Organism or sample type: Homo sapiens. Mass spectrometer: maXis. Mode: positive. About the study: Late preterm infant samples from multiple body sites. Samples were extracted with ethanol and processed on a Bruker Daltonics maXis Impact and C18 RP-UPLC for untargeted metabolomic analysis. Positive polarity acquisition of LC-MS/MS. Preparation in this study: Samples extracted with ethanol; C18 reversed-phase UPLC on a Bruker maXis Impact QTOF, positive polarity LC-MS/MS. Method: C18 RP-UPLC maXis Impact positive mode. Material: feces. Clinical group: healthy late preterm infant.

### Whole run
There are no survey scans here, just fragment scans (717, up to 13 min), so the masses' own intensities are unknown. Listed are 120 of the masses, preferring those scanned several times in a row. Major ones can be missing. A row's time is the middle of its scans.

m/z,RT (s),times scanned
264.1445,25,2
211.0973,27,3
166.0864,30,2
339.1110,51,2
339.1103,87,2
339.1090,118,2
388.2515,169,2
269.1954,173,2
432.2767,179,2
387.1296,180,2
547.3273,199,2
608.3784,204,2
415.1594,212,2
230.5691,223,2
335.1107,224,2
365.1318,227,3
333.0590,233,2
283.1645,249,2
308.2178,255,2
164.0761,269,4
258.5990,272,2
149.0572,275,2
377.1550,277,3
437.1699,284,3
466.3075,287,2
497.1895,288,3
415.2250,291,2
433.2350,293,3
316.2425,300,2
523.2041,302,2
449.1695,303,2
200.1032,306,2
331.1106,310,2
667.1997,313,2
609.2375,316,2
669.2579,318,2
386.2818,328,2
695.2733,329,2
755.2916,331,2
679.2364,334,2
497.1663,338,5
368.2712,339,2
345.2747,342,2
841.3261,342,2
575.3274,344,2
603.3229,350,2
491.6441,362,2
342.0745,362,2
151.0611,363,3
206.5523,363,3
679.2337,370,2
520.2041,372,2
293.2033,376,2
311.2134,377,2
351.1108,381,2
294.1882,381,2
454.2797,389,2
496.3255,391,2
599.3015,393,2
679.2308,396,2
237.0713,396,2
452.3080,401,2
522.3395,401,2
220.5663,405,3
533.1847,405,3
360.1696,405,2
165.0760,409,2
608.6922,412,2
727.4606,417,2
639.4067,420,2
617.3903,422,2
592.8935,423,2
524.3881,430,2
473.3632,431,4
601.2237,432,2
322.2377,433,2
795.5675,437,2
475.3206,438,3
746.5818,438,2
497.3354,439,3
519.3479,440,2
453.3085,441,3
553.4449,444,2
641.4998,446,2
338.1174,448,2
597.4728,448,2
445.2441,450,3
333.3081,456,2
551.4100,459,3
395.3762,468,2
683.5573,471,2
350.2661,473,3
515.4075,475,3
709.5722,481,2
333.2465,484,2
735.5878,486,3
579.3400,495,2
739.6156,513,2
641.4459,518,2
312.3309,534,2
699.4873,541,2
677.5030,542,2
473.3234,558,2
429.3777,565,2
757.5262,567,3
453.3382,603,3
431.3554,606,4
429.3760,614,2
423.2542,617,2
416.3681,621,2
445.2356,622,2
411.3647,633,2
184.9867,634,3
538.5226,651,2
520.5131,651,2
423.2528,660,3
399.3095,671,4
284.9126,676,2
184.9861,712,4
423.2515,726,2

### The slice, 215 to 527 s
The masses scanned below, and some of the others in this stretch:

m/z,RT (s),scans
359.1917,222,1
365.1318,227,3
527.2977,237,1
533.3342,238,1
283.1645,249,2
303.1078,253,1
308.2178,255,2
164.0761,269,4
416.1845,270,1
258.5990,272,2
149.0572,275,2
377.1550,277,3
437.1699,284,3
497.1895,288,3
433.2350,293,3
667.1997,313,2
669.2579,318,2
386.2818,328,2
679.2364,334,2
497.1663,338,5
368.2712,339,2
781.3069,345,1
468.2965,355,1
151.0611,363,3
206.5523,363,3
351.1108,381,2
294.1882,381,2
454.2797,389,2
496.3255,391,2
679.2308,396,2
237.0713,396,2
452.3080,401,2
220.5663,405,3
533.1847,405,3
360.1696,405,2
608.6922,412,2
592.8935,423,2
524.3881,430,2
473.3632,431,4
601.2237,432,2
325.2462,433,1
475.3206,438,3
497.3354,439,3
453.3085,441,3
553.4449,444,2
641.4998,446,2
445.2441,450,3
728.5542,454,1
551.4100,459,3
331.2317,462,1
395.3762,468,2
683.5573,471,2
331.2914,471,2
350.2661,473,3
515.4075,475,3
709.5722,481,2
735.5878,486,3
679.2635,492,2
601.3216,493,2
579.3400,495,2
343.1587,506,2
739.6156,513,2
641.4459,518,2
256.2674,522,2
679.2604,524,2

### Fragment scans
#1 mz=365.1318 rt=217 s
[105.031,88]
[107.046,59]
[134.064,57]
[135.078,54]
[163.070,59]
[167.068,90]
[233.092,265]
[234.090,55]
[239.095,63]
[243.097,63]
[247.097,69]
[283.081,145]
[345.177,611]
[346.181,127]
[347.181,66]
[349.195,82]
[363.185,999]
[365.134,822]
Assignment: Tentative composition C20H22NaO5+. This scan alone may not settle the call.

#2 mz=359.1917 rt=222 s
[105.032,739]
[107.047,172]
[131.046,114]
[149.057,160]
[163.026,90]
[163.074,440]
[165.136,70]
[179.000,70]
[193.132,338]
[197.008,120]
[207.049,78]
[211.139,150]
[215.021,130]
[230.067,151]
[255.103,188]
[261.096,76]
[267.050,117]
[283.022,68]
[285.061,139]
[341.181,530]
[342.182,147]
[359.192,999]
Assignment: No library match. Formula candidates: C15H27N4O6+ 0.13. Losses from the precursor: H2O to 341.181.

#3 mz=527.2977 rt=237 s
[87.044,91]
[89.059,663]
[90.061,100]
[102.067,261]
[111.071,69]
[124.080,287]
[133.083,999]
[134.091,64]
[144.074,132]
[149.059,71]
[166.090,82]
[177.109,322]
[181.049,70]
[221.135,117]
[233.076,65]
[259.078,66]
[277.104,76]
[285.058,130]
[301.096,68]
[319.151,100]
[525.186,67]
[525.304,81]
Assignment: Tentative composition C27H39N6O5+. Another ion of the same compound would help confirm this.

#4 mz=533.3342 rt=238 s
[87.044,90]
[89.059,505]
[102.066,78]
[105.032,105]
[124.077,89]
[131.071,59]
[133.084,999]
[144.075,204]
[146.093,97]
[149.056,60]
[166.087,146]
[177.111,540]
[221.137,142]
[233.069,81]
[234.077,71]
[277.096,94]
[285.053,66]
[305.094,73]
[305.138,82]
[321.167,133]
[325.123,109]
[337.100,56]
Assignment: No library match. No confident formula. By mass alone: 144.075 C5H10N3O2+, 89.059 C4H9O2+, 87.044 C4H7O2+. Possible markers: 89.059 (polyethylene glycol unit).

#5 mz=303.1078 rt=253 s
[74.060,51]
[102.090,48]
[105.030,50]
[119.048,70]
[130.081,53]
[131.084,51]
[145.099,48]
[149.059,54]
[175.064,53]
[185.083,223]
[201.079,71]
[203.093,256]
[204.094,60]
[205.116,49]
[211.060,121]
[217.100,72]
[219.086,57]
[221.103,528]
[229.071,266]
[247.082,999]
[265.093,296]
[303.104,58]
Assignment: Reads as metal adduct ion.

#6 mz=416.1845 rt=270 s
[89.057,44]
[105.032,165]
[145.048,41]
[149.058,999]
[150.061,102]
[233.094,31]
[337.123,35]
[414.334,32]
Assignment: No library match. Formula candidates: C18H30N3O6S+ 0.08.

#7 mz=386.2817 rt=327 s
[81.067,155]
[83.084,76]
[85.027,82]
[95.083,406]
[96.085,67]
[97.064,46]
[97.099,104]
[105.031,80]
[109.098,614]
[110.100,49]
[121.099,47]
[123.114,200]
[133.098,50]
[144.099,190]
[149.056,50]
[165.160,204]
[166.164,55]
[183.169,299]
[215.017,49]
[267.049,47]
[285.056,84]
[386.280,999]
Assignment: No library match. No confident formula. By mass alone: 97.099 C7H13+, 83.084 C6H11+.

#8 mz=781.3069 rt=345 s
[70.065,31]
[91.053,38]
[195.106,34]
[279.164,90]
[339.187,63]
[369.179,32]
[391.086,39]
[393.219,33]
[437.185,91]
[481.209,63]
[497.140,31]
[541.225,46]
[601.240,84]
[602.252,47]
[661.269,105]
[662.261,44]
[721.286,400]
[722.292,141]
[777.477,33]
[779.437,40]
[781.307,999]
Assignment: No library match. No confident formula. Losses from the precursor: C2H4O2 to 721.286, C6H12O6 to 601.240. By mass alone: 70.065 C4H8N+.

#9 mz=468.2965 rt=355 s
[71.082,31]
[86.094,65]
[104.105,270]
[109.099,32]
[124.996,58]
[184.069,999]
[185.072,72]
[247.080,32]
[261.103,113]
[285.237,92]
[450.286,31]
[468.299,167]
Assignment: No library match. No confident formula. By mass alone: 104.105 C5H14NO+, 86.094 C5H12N+. Possible markers: 104.105 (choline).

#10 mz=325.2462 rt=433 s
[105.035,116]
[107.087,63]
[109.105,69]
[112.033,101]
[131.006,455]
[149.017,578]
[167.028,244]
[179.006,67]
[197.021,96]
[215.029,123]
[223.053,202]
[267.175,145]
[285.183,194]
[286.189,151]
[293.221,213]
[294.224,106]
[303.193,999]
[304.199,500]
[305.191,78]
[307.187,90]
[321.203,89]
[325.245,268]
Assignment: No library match. No confident formula. Losses from the precursor: CH4O to 293.221. By mass alone: 107.087 C8H11+.

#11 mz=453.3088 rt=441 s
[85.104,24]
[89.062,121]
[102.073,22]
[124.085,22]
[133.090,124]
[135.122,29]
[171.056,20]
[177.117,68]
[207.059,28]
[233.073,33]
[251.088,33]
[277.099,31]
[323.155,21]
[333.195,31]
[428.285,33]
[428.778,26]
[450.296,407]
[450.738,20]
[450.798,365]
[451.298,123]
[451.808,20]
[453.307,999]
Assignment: Tentative composition C22H45O9+. The call may need more than this one scan.

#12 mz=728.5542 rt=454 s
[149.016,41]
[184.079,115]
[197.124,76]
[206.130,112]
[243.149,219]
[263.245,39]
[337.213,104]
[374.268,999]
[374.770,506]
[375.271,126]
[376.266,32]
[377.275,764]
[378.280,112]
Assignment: Tentative composition C37H78NO12+. Another ion of the same compound would help confirm this.

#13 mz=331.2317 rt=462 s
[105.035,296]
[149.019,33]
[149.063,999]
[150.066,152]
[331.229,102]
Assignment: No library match. Formula candidates: C18H35O3S+ 0.10.

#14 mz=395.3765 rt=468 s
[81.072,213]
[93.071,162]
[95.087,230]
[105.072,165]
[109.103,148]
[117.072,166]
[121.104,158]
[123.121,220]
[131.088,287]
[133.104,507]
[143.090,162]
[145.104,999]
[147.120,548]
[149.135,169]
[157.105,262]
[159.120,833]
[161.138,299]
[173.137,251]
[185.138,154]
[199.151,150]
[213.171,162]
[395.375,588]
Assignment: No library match. No confident formula. By mass alone: 161.138 C6H17N4O+, 93.071 C7H9+.

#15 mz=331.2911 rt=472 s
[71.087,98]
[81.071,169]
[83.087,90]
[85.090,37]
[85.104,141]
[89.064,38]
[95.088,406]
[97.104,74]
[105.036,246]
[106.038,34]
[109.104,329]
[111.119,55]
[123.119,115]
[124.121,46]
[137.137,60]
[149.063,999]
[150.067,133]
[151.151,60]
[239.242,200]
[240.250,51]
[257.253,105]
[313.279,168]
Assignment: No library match. No confident formula. Losses from the precursor: H2O to 313.279. By mass alone: 83.087 C6H11+, 81.071 C6H9+, 71.087 C5H11+.

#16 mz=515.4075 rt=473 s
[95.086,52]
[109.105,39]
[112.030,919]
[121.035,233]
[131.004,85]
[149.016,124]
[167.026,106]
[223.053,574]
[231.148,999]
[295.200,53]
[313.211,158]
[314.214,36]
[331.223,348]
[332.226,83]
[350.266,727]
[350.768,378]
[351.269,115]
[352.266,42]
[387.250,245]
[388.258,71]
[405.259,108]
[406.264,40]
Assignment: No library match. Formula candidates: C28H55N2O6+ 0.11. By mass alone: 95.086 C7H11+.

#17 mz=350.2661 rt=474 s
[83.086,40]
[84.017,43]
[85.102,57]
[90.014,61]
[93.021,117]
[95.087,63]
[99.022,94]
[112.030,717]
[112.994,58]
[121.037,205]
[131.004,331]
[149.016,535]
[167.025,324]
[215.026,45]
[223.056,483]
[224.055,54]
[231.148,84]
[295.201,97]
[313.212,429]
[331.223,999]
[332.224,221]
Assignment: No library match. No confident formula. By mass alone: 95.087 C7H11+, 85.102 C6H13+.

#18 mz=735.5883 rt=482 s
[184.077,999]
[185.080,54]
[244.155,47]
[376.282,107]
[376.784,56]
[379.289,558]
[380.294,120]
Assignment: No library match. Formula candidates: C43H79N2O7+ 0.09.

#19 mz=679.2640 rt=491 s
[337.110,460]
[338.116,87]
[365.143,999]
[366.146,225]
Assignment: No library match. Formula candidates: C33H43O15+ 0.30.

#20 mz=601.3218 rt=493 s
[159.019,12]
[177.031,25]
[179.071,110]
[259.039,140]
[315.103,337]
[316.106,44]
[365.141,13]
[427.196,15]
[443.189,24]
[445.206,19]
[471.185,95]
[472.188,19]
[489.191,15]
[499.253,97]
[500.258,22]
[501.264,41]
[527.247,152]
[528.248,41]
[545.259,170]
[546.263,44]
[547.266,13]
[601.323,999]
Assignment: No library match. Formula candidates: C30H49O12+ 0.35. Losses from the precursor: C4H8 to 545.259.

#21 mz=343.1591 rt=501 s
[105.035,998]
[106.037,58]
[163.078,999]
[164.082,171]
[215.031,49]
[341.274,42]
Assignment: Fragment formulas: 215.031 C12H7O4+, 105.035 C7H5O+. Tentatively Di(propylene glycol) dibenzoate, CC(COCC(C)OC(=O)c1ccccc1)OC(=O)c1ccccc1 (C20H22O5, [M+H]+).

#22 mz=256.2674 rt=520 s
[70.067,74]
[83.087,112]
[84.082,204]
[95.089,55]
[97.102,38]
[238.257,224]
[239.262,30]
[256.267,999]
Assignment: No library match. No confident formula. Losses from the precursor: H2O to 238.257. By mass alone: 97.102 C7H13+, 84.082 C5H10N+, 83.087 C6H11+. Possible markers: 84.082 (lysine or pipecolate immonium).

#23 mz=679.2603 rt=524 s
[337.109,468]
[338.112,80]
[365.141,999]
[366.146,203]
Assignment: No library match. Formula candidates: C33H43O15+ 0.46.

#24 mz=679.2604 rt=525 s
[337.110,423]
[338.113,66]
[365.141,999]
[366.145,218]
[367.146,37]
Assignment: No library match. Formula candidates: C33H43O15+ 0.32.

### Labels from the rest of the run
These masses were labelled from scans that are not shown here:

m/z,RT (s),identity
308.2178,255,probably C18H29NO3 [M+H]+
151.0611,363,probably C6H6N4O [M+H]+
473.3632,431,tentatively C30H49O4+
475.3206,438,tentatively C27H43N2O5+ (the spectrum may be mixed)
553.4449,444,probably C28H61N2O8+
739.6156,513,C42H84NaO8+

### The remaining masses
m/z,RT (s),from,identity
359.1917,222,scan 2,not assigned
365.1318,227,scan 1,tentatively C20H22NaO5+
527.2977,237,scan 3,tentatively C27H39N6O5+
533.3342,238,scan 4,not assigned
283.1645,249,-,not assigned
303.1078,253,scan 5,probably a metal adduct ion
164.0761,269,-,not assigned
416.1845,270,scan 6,not assigned
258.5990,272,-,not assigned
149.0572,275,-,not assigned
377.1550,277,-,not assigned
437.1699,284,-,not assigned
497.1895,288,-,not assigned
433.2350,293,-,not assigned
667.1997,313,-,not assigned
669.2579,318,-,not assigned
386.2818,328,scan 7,not assigned
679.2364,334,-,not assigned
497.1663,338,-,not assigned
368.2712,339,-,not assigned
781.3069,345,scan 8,not assigned
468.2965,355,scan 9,not assigned
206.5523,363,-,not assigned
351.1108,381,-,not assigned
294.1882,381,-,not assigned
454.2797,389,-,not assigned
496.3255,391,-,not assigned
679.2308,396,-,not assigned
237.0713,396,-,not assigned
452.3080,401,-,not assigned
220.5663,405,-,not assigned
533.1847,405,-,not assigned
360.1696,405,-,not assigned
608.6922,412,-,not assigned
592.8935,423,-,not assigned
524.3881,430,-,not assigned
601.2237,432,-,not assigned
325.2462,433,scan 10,not assigned
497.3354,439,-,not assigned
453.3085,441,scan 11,tentatively C22H45O9+
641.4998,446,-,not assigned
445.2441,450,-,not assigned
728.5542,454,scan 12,tentatively C37H78NO12+
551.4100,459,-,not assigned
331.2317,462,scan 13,not assigned
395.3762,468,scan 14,not assigned
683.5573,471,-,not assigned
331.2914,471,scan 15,not assigned
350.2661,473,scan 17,not assigned
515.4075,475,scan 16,not assigned
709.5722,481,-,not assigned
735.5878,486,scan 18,not assigned
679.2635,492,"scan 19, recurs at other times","not assigned (perhaps background, or a peak's tail)"
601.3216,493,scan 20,not assigned
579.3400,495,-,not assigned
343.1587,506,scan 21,"tentatively Di(propylene glycol) dibenzoate, C20H22O5 [M+H]+, usually a lab contaminant"
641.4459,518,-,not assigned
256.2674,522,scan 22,not assigned
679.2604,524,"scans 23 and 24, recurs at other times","not assigned (perhaps background, or a peak's tail)"